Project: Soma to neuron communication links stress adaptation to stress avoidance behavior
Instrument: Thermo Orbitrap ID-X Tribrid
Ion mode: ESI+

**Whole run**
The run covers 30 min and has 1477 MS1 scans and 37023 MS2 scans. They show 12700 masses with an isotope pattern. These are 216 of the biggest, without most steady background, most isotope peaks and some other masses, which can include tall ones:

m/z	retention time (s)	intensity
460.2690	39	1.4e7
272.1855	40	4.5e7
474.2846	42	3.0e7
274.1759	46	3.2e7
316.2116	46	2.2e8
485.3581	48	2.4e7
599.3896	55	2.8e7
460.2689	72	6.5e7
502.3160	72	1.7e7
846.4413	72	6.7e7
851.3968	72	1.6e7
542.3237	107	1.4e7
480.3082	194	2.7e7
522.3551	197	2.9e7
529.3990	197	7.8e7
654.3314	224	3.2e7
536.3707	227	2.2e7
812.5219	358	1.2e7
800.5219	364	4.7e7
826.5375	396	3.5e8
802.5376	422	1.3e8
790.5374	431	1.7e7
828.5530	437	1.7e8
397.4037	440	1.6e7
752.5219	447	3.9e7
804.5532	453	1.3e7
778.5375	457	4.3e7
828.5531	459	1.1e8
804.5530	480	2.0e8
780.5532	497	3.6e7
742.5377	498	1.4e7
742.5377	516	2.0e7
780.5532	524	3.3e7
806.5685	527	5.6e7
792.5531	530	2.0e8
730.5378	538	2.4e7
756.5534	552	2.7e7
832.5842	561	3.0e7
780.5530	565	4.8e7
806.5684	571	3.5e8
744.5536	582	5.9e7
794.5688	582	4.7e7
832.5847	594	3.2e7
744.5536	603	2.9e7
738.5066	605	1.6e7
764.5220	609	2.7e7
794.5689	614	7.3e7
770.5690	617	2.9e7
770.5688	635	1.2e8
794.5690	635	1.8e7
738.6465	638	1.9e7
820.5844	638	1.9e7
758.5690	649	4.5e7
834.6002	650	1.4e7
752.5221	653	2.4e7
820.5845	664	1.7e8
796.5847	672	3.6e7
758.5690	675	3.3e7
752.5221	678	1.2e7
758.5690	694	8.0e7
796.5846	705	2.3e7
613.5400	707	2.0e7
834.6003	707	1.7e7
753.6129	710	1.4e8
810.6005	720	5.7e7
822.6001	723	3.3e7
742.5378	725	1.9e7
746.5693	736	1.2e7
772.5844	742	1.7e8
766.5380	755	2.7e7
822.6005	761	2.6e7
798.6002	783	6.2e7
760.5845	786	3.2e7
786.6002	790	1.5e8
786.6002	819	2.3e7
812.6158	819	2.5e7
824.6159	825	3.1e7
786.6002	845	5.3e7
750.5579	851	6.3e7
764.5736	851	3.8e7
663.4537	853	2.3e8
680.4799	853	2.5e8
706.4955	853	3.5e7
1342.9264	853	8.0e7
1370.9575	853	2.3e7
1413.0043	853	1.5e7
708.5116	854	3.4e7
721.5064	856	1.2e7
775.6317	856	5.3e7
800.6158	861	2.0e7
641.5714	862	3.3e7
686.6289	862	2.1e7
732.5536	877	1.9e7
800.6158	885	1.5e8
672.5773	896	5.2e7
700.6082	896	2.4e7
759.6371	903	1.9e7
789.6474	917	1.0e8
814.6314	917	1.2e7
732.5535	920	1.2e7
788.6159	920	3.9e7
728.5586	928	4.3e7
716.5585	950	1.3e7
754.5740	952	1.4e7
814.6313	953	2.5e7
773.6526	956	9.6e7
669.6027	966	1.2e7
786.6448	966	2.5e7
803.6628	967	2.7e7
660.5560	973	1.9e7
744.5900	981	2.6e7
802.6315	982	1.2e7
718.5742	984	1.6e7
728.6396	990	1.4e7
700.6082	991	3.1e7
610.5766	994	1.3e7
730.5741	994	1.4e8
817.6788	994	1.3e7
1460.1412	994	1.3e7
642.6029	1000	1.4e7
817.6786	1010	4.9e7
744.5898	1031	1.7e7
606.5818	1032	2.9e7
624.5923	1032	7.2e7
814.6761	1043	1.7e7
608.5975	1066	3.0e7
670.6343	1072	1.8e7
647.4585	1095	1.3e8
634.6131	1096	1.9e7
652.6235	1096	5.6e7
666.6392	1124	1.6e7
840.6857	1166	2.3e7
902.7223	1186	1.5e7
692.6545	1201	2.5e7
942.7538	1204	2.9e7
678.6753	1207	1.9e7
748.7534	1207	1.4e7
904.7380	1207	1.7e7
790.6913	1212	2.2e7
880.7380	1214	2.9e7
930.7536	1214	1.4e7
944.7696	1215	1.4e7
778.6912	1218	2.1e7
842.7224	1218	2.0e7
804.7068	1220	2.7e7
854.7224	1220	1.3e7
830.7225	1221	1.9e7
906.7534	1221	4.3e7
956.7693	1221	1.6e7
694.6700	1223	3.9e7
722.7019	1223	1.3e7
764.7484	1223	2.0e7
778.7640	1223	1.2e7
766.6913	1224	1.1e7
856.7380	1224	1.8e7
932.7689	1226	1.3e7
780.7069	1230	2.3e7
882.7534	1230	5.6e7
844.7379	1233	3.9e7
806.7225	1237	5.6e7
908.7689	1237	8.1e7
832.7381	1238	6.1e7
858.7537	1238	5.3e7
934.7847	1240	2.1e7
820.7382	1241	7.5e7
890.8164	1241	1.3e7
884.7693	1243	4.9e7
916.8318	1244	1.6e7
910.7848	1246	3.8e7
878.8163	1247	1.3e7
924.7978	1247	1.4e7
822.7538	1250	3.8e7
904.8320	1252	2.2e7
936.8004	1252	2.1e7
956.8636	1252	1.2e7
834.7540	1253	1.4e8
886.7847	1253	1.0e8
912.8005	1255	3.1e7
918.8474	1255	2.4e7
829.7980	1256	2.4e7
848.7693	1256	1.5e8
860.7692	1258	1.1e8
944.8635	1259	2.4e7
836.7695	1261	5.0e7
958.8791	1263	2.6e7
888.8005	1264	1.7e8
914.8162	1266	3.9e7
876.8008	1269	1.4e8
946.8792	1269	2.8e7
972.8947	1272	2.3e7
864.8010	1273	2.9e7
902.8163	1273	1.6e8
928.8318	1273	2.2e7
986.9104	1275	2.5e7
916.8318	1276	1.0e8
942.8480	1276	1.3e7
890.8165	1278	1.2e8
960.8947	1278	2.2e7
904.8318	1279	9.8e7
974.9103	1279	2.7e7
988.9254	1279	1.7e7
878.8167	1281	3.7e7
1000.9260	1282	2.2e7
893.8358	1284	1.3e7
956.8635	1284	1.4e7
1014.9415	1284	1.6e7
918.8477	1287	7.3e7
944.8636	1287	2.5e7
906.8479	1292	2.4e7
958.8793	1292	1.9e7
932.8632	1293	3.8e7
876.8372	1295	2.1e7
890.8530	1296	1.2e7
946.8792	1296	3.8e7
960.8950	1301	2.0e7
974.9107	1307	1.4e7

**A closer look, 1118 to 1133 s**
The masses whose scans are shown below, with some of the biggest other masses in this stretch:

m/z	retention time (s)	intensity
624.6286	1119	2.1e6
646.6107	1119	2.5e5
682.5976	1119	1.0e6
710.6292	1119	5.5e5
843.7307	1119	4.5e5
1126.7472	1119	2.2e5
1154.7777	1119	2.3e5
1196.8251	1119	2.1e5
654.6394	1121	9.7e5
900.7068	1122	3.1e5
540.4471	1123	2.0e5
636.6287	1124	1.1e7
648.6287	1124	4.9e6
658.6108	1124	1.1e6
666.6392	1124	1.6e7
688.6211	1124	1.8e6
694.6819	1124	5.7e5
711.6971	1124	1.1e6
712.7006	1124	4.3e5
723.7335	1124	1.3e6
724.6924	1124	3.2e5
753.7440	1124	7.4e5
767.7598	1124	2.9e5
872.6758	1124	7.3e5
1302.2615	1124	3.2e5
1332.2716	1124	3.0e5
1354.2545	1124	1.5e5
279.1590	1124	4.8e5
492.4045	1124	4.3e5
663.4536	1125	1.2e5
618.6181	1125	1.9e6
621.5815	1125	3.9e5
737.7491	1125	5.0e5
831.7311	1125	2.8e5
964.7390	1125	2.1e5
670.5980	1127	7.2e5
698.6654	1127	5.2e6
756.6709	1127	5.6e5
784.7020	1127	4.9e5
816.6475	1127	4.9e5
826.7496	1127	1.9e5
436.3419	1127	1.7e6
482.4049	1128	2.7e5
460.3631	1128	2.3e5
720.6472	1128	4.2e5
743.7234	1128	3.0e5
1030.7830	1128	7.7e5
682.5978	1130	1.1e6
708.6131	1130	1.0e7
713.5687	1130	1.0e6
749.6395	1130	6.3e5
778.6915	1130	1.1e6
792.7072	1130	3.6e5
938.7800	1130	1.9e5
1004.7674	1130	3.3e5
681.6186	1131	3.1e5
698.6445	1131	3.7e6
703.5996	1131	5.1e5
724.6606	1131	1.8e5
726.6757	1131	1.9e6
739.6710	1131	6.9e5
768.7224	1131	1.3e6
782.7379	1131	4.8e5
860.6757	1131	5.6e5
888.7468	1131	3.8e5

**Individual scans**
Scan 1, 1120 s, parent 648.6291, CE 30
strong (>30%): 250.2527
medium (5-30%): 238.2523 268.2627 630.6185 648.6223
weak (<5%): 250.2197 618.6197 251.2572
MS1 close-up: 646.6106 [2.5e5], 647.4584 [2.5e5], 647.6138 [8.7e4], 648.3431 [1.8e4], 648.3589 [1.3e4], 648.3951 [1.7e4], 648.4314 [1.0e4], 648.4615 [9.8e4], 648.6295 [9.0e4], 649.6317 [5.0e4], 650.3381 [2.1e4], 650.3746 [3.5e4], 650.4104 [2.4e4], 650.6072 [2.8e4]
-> C42H82NO3+; most likely C42H81NO3 as [M+H]+. No structure assigned. Estimated probability 0.99. Likely class: Sphingolipids.
Peaks:
238.2523 C16H32N+
250.2527 C17H32N+
268.2627 C17H34NO+
630.6185 C42H80NO2+ (H2O lost)
648.6223 C42H82NO3+ (precursor)

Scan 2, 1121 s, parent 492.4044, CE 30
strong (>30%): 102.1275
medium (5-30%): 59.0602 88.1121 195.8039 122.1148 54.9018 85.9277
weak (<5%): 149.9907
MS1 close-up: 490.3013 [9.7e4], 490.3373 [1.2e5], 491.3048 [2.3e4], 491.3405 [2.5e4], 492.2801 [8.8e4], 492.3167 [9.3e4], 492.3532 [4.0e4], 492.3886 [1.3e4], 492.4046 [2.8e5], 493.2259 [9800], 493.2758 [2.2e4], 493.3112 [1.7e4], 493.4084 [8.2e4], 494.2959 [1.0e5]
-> Ion formula probably C30H54NO4+. Estimated probability 0.65.
Peaks:
88.1121 C5H14N+
102.1275 C6H16N+

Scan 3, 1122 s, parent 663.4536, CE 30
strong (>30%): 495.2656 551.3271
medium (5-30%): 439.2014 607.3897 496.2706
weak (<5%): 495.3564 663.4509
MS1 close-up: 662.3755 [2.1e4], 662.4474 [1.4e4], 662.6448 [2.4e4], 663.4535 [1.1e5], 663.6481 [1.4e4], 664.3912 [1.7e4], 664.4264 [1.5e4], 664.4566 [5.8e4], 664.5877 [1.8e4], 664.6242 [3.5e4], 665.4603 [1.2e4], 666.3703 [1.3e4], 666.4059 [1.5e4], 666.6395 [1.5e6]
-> Likely Tris(2,4-di-tert-butylphenyl)phosphate, CC(C)(C)c1ccc(OP(=O)(Oc2ccc(C(C)(C)C)cc2C(C)(C)C)Oc2ccc(C(C)(C)C)cc2C(C)(C)C)c(C(C)(C)C)c1 (C42H63O4P, [M+H]+). Estimated probability 0.82. Likely class: Organic phosphoric acids and derivatives.
Chance of each structure for C42H63O4P [M+H]+:
0.82 Tris(2,4-di-tert-butylphenyl)phosphate, CC(C)(C)c1ccc(OP(=O)(Oc2ccc(C(C)(C)C)cc2C(C)(C)C)Oc2ccc(C(C)(C)C)cc2C(C)(C)C)c(C(C)(C)C)c1
0.18 other
Peaks:
439.2014 C26H32O4P+
495.2656 C30H40O4P+
551.3271 C34H48O4P+
607.3897 C38H56O4P+ (C4H8 lost)
663.4509 C42H64O4P+ (precursor)

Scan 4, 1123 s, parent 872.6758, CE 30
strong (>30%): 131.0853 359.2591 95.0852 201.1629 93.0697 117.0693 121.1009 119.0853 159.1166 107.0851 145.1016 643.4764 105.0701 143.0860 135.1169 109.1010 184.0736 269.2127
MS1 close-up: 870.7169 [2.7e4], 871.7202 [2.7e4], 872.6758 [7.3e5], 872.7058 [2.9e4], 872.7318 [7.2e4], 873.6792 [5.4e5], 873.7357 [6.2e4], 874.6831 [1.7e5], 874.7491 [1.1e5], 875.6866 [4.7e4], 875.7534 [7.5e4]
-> Formula only (level 4): ion C56H90NO6+; adduct uncertain.
Peaks:
93.0697 C7H9+
95.0852 C7H11+
105.0701 C8H9+
107.0851 C8H11+
109.1010 C8H13+
117.0693 C9H9+
119.0853 C9H11+
121.1009 C9H13+
131.0853 C10H11+
135.1169 C10H15+
143.0860 C11H11+
145.1016 C11H13+
159.1166 C12H15+
201.1629 C15H21+
269.2127 C19H27N+•
359.2591 C26H33N+•

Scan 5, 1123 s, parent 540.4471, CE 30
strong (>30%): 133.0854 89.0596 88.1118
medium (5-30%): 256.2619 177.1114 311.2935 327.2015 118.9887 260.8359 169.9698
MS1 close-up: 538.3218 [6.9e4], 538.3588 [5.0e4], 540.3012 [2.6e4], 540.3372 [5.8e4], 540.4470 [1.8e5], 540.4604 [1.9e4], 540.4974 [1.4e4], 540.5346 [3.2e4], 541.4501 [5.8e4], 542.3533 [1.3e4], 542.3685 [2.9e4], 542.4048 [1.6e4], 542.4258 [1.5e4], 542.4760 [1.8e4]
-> Ion formula probably C28H62NO8+. Estimated probability 0.69. Likely class: Organooxygen compounds.
Peaks:
327.2015 C14H31O8+

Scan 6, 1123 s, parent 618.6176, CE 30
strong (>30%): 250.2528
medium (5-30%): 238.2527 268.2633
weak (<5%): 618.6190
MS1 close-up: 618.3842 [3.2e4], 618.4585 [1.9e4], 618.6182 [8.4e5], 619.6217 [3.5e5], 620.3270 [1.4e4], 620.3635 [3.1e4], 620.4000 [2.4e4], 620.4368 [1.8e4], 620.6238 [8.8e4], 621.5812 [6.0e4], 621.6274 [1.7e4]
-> Ion formula C41H80NO2+; adduct and structure open. Estimated probability 1.00.
Peaks:
238.2527 C16H32N+
250.2528 C17H32N+
268.2633 C17H34NO+
618.6190 C41H80NO2+ (precursor)

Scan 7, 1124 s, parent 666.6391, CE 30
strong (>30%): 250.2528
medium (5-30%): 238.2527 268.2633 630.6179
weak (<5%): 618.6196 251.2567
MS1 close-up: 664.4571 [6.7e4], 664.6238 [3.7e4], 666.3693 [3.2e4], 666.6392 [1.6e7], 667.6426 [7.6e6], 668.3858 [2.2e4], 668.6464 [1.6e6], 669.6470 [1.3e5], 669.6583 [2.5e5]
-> Likely the lipid Cer 42:1;O3 (C42H83NO4, [M+H]+). Estimated probability 0.88.
Peaks:
238.2527 C16H32N+
250.2528 C17H32N+
268.2633 C17H34NO+
630.6179 C42H80NO2+ (2 H2O lost)

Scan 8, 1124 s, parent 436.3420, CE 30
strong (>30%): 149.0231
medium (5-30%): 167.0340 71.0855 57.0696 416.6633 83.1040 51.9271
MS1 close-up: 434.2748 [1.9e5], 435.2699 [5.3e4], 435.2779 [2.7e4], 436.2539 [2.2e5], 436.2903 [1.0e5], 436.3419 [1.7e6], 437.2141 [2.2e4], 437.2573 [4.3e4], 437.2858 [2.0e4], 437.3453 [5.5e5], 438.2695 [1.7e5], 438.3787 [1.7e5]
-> C26H46NO4+; most likely C26H42O4 as [M+NH4]+. No structure assigned. Estimated probability 0.93.
Chance of each structure for C26H42O4 [M+NH4]+:
0.11 Dinonyl phthalate, CCCCCCCCCOC(=O)c1ccccc1C(=O)OCCCCCCCCC
0.05 Octyl decyl phthalate, CCCCCCCCCCOC(=O)c1ccccc1C(=O)OCCCCCCCC
0.04 1-O-heptyl 2-O-undecyl benzene-1,2-dicarboxylate, CCCCCCCCCCCOC(=O)c1ccccc1C(=O)OCCCCCCC
0.03 bis(2-ethylheptyl) benzene-1,2-dicarboxylate, CCCCCC(CC)COC(=O)c1ccccc1C(=O)OCC(CC)CCCCC
0.77 other
Peaks:
57.0696 C4H9+
71.0855 C5H11+
149.0231 C8H5O3+
167.0340 C8H7O4+

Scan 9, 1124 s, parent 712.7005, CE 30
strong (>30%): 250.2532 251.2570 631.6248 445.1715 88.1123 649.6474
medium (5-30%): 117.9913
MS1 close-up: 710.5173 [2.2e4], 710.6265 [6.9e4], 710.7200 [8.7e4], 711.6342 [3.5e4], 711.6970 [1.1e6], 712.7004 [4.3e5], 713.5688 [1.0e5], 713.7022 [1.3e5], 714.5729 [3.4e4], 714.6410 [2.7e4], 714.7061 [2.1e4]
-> Likely the lipid Cer 44:1;O3 (C44H87NO4, [M+NH4]+). What was isolated is the M+1 isotope of that ion. Estimated probability 0.80.

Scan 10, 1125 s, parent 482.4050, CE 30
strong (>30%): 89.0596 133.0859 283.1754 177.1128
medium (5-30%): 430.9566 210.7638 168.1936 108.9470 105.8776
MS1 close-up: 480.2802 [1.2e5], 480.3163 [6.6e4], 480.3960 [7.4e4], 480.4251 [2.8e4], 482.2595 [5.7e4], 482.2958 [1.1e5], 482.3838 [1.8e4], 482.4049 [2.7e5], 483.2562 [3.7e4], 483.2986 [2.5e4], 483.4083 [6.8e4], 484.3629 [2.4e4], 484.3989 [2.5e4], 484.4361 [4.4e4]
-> C25H56NO7+; most likely C25H52O7 as [M+NH4]+. No structure assigned. Estimated probability 0.91. Likely class: Organooxygen compounds.
Chance of each structure for C25H52O7 [M+NH4]+:
0.28 CCCCCCCCCCCCCOCCOCCOCCOCCOCCOCCO
0.06 CCCCCCCCCCCC(C)OCCOCCOCCOCCOCCOCCO (in silico)
0.66 other
Peaks:
283.1754 C12H27O7+

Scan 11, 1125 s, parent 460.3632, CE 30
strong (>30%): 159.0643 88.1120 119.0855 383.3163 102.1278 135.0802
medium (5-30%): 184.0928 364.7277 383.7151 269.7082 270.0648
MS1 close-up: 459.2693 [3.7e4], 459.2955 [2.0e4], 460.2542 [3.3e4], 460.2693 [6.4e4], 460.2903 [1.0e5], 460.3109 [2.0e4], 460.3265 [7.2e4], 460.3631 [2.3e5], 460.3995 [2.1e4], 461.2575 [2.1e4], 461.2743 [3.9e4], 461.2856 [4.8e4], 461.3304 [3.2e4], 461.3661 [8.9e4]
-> Ion formula C25H50NO6+; adduct and structure open. Estimated probability 0.96.
Peaks:
119.0855 C9H11+
135.0802 C9H11O+
159.0643 C7H11O4+

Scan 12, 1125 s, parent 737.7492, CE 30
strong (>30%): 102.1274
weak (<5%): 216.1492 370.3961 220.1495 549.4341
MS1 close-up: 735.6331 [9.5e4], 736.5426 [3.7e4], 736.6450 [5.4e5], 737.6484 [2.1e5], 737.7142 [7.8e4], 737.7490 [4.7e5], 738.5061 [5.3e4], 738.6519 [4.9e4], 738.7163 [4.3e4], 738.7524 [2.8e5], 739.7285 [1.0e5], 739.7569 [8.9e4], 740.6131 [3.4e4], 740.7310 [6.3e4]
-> Fragments with one fitting formula: 102.1274 C6H16N+. Formula candidates: C47H97N2O3+, score 0.65. The first would be C47H96N2O3 as [M+H]+. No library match.

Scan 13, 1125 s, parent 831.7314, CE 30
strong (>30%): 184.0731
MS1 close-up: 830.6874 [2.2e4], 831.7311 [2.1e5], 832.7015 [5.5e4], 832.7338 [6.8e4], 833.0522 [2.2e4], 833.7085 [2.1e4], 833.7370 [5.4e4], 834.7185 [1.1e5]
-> Likely the lipid SM 43:0;O2 (C48H99N2O6P, [M+H]+). Estimated probability 0.72.
Peaks:
184.0731 C5H15NO4P+

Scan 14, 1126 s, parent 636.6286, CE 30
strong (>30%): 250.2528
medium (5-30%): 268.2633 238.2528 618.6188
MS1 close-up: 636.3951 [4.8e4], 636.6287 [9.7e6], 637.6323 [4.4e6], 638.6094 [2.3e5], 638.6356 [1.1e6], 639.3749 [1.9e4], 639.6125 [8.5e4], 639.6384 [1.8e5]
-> Ion formula C41H82NO3+; adduct and structure open. Estimated probability 1.00. Likely class: Sphingolipids.
Peaks:
238.2528 C16H32N+
250.2528 C17H32N+
268.2633 C17H34NO+
618.6188 C41H80NO2+ (H2O lost)

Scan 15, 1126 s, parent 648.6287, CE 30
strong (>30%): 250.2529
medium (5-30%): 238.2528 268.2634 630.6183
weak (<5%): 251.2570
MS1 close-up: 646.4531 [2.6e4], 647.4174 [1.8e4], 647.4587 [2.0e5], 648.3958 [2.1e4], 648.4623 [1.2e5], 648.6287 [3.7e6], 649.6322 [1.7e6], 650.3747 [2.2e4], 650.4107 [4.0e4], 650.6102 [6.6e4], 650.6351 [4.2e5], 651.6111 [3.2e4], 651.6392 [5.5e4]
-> Comes out with scan 7, and together they fit one molecule, C42H83NO4, as [M+H]+ there and [M+H-H2O]+ here. The ion is then C42H82NO3+.
Peaks:
238.2528 C16H32N+
250.2529 C17H32N+
268.2634 C17H34NO+
630.6183 C42H80NO2+ (H2O lost)

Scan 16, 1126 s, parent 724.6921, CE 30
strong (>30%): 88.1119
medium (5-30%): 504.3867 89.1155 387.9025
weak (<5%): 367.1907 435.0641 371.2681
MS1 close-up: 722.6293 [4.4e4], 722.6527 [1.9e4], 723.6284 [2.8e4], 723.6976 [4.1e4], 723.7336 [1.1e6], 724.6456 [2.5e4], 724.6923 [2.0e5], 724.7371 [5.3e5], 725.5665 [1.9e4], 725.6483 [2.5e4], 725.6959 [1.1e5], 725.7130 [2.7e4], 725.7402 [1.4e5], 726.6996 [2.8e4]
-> Fragments with one fitting formula: 88.1119 C5H14N+. Formula candidates: C44H90N3O4+, score 0.09. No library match. The spectrum may be mixed.

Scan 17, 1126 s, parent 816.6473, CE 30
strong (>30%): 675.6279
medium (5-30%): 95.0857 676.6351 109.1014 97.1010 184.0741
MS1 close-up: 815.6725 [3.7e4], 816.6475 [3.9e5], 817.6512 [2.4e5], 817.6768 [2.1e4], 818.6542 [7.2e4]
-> Ion formula C46H91NO8P+; adduct and structure open. Estimated probability 0.99.
Peaks:
95.0857 C7H11+
97.1010 C7H13+
109.1014 C8H13+
675.6279 C44H83O4+
676.6351 C40H87NO4P+

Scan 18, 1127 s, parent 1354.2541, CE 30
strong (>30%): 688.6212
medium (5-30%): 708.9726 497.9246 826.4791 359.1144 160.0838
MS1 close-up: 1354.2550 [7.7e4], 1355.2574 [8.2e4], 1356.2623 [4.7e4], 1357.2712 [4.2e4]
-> Appears at about the same time as scan 7, and together they fit one molecule, C42H83NO4, as [M+H]+ there and [2M+Na]+ here. The ion is then C84H166N2NaO8+.

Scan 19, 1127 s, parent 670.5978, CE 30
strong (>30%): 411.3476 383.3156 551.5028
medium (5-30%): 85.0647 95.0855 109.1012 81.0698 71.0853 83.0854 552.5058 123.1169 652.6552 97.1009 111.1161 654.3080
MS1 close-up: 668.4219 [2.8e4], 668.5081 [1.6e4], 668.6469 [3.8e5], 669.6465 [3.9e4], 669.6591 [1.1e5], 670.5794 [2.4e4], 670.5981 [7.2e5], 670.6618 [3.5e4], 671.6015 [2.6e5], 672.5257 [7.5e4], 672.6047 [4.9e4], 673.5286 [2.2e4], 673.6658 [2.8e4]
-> Ion formula C40H80NO6+; adduct and structure open. Estimated probability 0.99.
Peaks:
71.0853 C5H11+
81.0698 C6H9+
83.0854 C6H11+
85.0647 C5H9O+
95.0855 C7H11+
97.1009 C7H13+
109.1012 C8H13+
111.1161 C8H15+
123.1169 C9H15+
383.3156 C23H43O4+
551.5028 C35H67O4+

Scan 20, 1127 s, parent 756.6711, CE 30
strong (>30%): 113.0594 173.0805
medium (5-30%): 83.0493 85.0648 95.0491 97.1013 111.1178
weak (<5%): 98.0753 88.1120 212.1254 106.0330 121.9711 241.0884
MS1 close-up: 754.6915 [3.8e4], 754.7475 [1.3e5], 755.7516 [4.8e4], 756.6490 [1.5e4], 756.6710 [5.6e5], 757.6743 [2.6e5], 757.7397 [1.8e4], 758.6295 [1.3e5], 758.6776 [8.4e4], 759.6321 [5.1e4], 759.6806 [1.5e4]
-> Ion formula probably C45H90NO7+. Estimated probability 0.71.
Peaks:
83.0493 C5H7O+
85.0648 C5H9O+
95.0491 C6H7O+
97.1013 C7H13+
113.0594 C6H9O2+
173.0805 C8H13O4+

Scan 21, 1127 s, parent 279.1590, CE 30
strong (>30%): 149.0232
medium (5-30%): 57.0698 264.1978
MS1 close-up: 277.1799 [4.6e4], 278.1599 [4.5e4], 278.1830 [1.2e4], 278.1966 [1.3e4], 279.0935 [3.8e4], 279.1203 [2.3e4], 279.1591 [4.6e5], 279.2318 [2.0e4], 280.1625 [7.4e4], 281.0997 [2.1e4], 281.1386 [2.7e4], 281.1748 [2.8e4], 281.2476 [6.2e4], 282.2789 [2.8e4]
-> Ion formula C16H23O4+; adduct and structure open. Estimated probability 1.00.
Chance of each structure for C16H22O4 [M+H]+:
0.32 Dibutyl phthalate, CCCCOC(=O)c1ccccc1C(=O)OCCCC
0.09 Diisobutyl phthalate, CC(C)COC(=O)c1ccccc1C(=O)OCC(C)C
0.06 Octyl hydrogen phthalate, CCCCCCCCOC(=O)c1ccccc1C(=O)O
0.04 MEHP, CCCCC(CC)COC(=O)c1ccccc1C(=O)O
0.49 other
Peaks:
57.0698 C4H9+
149.0232 C8H5O3+

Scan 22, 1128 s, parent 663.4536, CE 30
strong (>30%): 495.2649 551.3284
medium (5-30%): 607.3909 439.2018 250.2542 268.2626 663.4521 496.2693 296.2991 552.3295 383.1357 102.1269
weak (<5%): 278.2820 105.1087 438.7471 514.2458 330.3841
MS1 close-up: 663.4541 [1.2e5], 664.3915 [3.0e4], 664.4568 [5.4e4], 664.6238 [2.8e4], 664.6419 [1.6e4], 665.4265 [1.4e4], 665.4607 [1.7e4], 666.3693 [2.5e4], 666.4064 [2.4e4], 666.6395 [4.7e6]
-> C42H63O4P, seen as [M+H]+. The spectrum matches Tris(2,4-di-tert-butylphenyl)phosphate, CC(C)(C)c1ccc(OP(=O)(Oc2ccc(C(C)(C)C)cc2C(C)(C)C)Oc2ccc(C(C)(C)C)cc2C(C)(C)C)c(C(C)(C)C)c1 (MSI level 2).
Peaks:
439.2018 C26H32O4P+
495.2649 C30H40O4P+
551.3284 C34H48O4P+
607.3909 C38H56O4P+ (C4H8 lost)
663.4521 C42H64O4P+ (precursor)

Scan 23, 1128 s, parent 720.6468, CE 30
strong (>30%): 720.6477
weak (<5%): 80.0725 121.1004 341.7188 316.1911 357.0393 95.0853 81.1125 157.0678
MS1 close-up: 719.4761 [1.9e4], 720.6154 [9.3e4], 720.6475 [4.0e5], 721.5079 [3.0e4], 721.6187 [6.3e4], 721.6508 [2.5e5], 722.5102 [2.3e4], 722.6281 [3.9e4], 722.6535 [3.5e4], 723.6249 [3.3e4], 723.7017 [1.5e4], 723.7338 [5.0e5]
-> Ion formula probably C43H87NNaO5+. This ion alone may not settle the call.

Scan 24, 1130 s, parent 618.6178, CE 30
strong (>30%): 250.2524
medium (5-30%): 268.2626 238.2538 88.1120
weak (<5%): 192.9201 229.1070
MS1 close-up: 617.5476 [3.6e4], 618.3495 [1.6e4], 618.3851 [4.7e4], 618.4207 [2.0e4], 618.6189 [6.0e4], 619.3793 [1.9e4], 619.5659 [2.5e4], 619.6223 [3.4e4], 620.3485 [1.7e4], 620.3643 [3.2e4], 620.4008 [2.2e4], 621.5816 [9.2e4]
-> Appears at about the same time as scan 14, and together they fit one molecule, C41H81NO3, as [M+H]+ there and [M+H-H2O]+ here. [M+H-H2O]+ of Cer 41:1;O2, C41H81NO3. Estimated probability 0.97.
Peaks:
88.1120 C5H14N+
250.2524 C17H32N+
268.2626 C17H34NO+

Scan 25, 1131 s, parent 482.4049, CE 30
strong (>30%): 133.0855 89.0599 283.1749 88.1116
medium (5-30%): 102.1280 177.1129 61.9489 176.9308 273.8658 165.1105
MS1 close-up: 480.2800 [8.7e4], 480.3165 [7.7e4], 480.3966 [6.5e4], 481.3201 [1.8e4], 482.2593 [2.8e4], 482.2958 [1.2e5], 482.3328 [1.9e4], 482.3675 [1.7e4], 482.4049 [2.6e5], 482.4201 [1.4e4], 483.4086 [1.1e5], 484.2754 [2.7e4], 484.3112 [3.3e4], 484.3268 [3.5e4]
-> Ion formula C25H56NO7+; adduct and structure open. Estimated probability 0.98.
Peaks:
283.1749 C12H27O7+

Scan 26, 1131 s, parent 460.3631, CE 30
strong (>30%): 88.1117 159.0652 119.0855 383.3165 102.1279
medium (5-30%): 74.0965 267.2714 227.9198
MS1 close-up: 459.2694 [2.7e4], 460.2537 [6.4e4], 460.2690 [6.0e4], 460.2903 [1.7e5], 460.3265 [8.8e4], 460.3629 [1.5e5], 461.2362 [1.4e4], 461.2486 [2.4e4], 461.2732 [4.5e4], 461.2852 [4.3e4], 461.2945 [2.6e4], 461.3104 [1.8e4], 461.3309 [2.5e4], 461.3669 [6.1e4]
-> Ion formula C25H50NO6+; adduct and structure open. Estimated probability 0.96.
Peaks:
119.0855 C9H11+
159.0652 C7H11O4+

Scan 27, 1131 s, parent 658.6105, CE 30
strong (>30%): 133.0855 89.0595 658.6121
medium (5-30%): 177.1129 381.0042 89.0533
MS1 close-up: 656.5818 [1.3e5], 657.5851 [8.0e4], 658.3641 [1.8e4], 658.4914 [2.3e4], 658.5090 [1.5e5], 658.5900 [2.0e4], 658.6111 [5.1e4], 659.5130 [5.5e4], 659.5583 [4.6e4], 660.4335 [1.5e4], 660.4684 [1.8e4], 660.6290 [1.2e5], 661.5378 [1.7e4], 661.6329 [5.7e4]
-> Comes out with scan 14, and together they fit one molecule, C41H81NO3, as [M+H]+ there and [M+Na]+ here. A weak lead: Cer 41:1;O2, C41H81NO3, [M+Na]+. Estimated probability 0.58. The spectrum may be mixed.

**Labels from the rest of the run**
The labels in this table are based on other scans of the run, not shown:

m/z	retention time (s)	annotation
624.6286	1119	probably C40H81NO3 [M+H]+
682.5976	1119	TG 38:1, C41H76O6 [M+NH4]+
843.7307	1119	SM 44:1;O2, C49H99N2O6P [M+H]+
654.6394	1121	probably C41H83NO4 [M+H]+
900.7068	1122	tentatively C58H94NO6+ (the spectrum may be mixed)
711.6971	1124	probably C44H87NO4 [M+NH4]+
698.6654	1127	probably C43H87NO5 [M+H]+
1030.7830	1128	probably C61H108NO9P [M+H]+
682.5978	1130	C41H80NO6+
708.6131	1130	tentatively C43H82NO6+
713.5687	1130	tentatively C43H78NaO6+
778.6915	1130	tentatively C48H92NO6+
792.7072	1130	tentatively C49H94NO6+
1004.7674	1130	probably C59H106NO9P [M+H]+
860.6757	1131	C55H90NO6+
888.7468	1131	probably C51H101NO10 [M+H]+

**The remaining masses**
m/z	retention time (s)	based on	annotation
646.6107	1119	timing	probably [M+Na]+ of the molecule that gives 624.6286 (C40H81NO3)
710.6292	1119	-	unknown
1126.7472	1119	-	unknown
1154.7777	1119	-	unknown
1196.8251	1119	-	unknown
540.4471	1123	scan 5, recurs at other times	tentatively C28H62NO8+ (perhaps background, or a peak's tail)
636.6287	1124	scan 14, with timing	probably [M+H]+ of the molecule that gives 618.6181 (Cer 41:1;O2)
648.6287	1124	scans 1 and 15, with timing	probably [M+H-H2O]+ of the molecule that gives 666.6392 (likely Cer 42:1;O3)
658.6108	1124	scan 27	tentatively Cer 41:1;O2, C41H81NO3 [M+Na]+ (the spectrum may be mixed)
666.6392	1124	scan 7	likely Cer 42:1;O3, C42H83NO4 [M+H]+
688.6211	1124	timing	probably [M+Na]+ of the molecule that gives 666.6392 (likely Cer 42:1;O3)
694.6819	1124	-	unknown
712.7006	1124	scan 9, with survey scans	probably an isotope peak of 711.6971
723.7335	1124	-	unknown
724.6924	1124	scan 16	unknown
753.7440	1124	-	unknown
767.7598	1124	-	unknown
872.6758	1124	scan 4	C56H90NO6+
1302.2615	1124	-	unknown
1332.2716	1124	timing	probably [2M+H]+ of the molecule that gives 666.6392 (likely Cer 42:1;O3)
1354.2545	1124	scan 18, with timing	probably [2M+Na]+ of the molecule that gives 666.6392 (likely Cer 42:1;O3)
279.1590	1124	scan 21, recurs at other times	C16H23O4+ (perhaps background, or a peak's tail)
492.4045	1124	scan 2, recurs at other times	tentatively C30H54NO4+ (perhaps background, or a peak's tail)
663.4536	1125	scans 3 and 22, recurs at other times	likely Tris(2,4-di-tert-butylphenyl)phosphate, C42H63O4P [M+H]+, usually a lab contaminant (perhaps background, or a peak's tail)
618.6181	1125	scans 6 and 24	Cer 41:1;O2, C41H81NO3 [M+H-H2O]+
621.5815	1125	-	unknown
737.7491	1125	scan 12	unknown
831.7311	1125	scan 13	likely SM 43:0;O2, C48H99N2O6P [M+H]+
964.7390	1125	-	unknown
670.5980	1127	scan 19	C40H80NO6+
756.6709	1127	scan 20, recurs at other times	tentatively C45H90NO7+ (perhaps background, or a peak's tail)
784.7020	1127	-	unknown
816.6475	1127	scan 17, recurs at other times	C46H91NO8P+ (perhaps background, or a peak's tail)
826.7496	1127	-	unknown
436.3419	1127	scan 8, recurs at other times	probably C26H42O4 [M+NH4]+ (perhaps background, or a peak's tail)
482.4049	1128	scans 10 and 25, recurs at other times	probably C25H52O7 [M+NH4]+ (perhaps background, or a peak's tail)
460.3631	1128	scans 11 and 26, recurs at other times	C25H50NO6+ (perhaps background, or a peak's tail)
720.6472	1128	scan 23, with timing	probably [M+Na]+ of the molecule that gives 698.6654 (C43H87NO5)
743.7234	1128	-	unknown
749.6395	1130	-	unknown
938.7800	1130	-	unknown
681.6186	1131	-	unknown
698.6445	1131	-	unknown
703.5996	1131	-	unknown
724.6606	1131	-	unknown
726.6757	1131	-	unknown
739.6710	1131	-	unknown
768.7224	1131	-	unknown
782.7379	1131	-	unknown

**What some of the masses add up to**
- At 1119 s, 2 masses probably come from one molecule, C40H81NO3: 624.6286 [M+H]+ and 646.6107 [M+Na]+.
- At 1124 s, 5 masses probably come from one molecule, likely Cer 42:1;O3 (C42H83NO4): 666.6392 [M+H]+, 688.6211 [M+Na]+, 648.6287 [M+H-H2O]+, 1332.2716 [2M+H]+ and 1354.2545 [2M+Na]+.
- At 1125 s, 2 masses probably come from one molecule, Cer 41:1;O2 (C41H81NO3): 618.6181 [M+H-H2O]+ and 636.6287 [M+H]+.
- At 1127 s, 2 masses probably come from one molecule, C43H87NO5: 698.6654 [M+H]+ and 720.6472 [M+Na]+.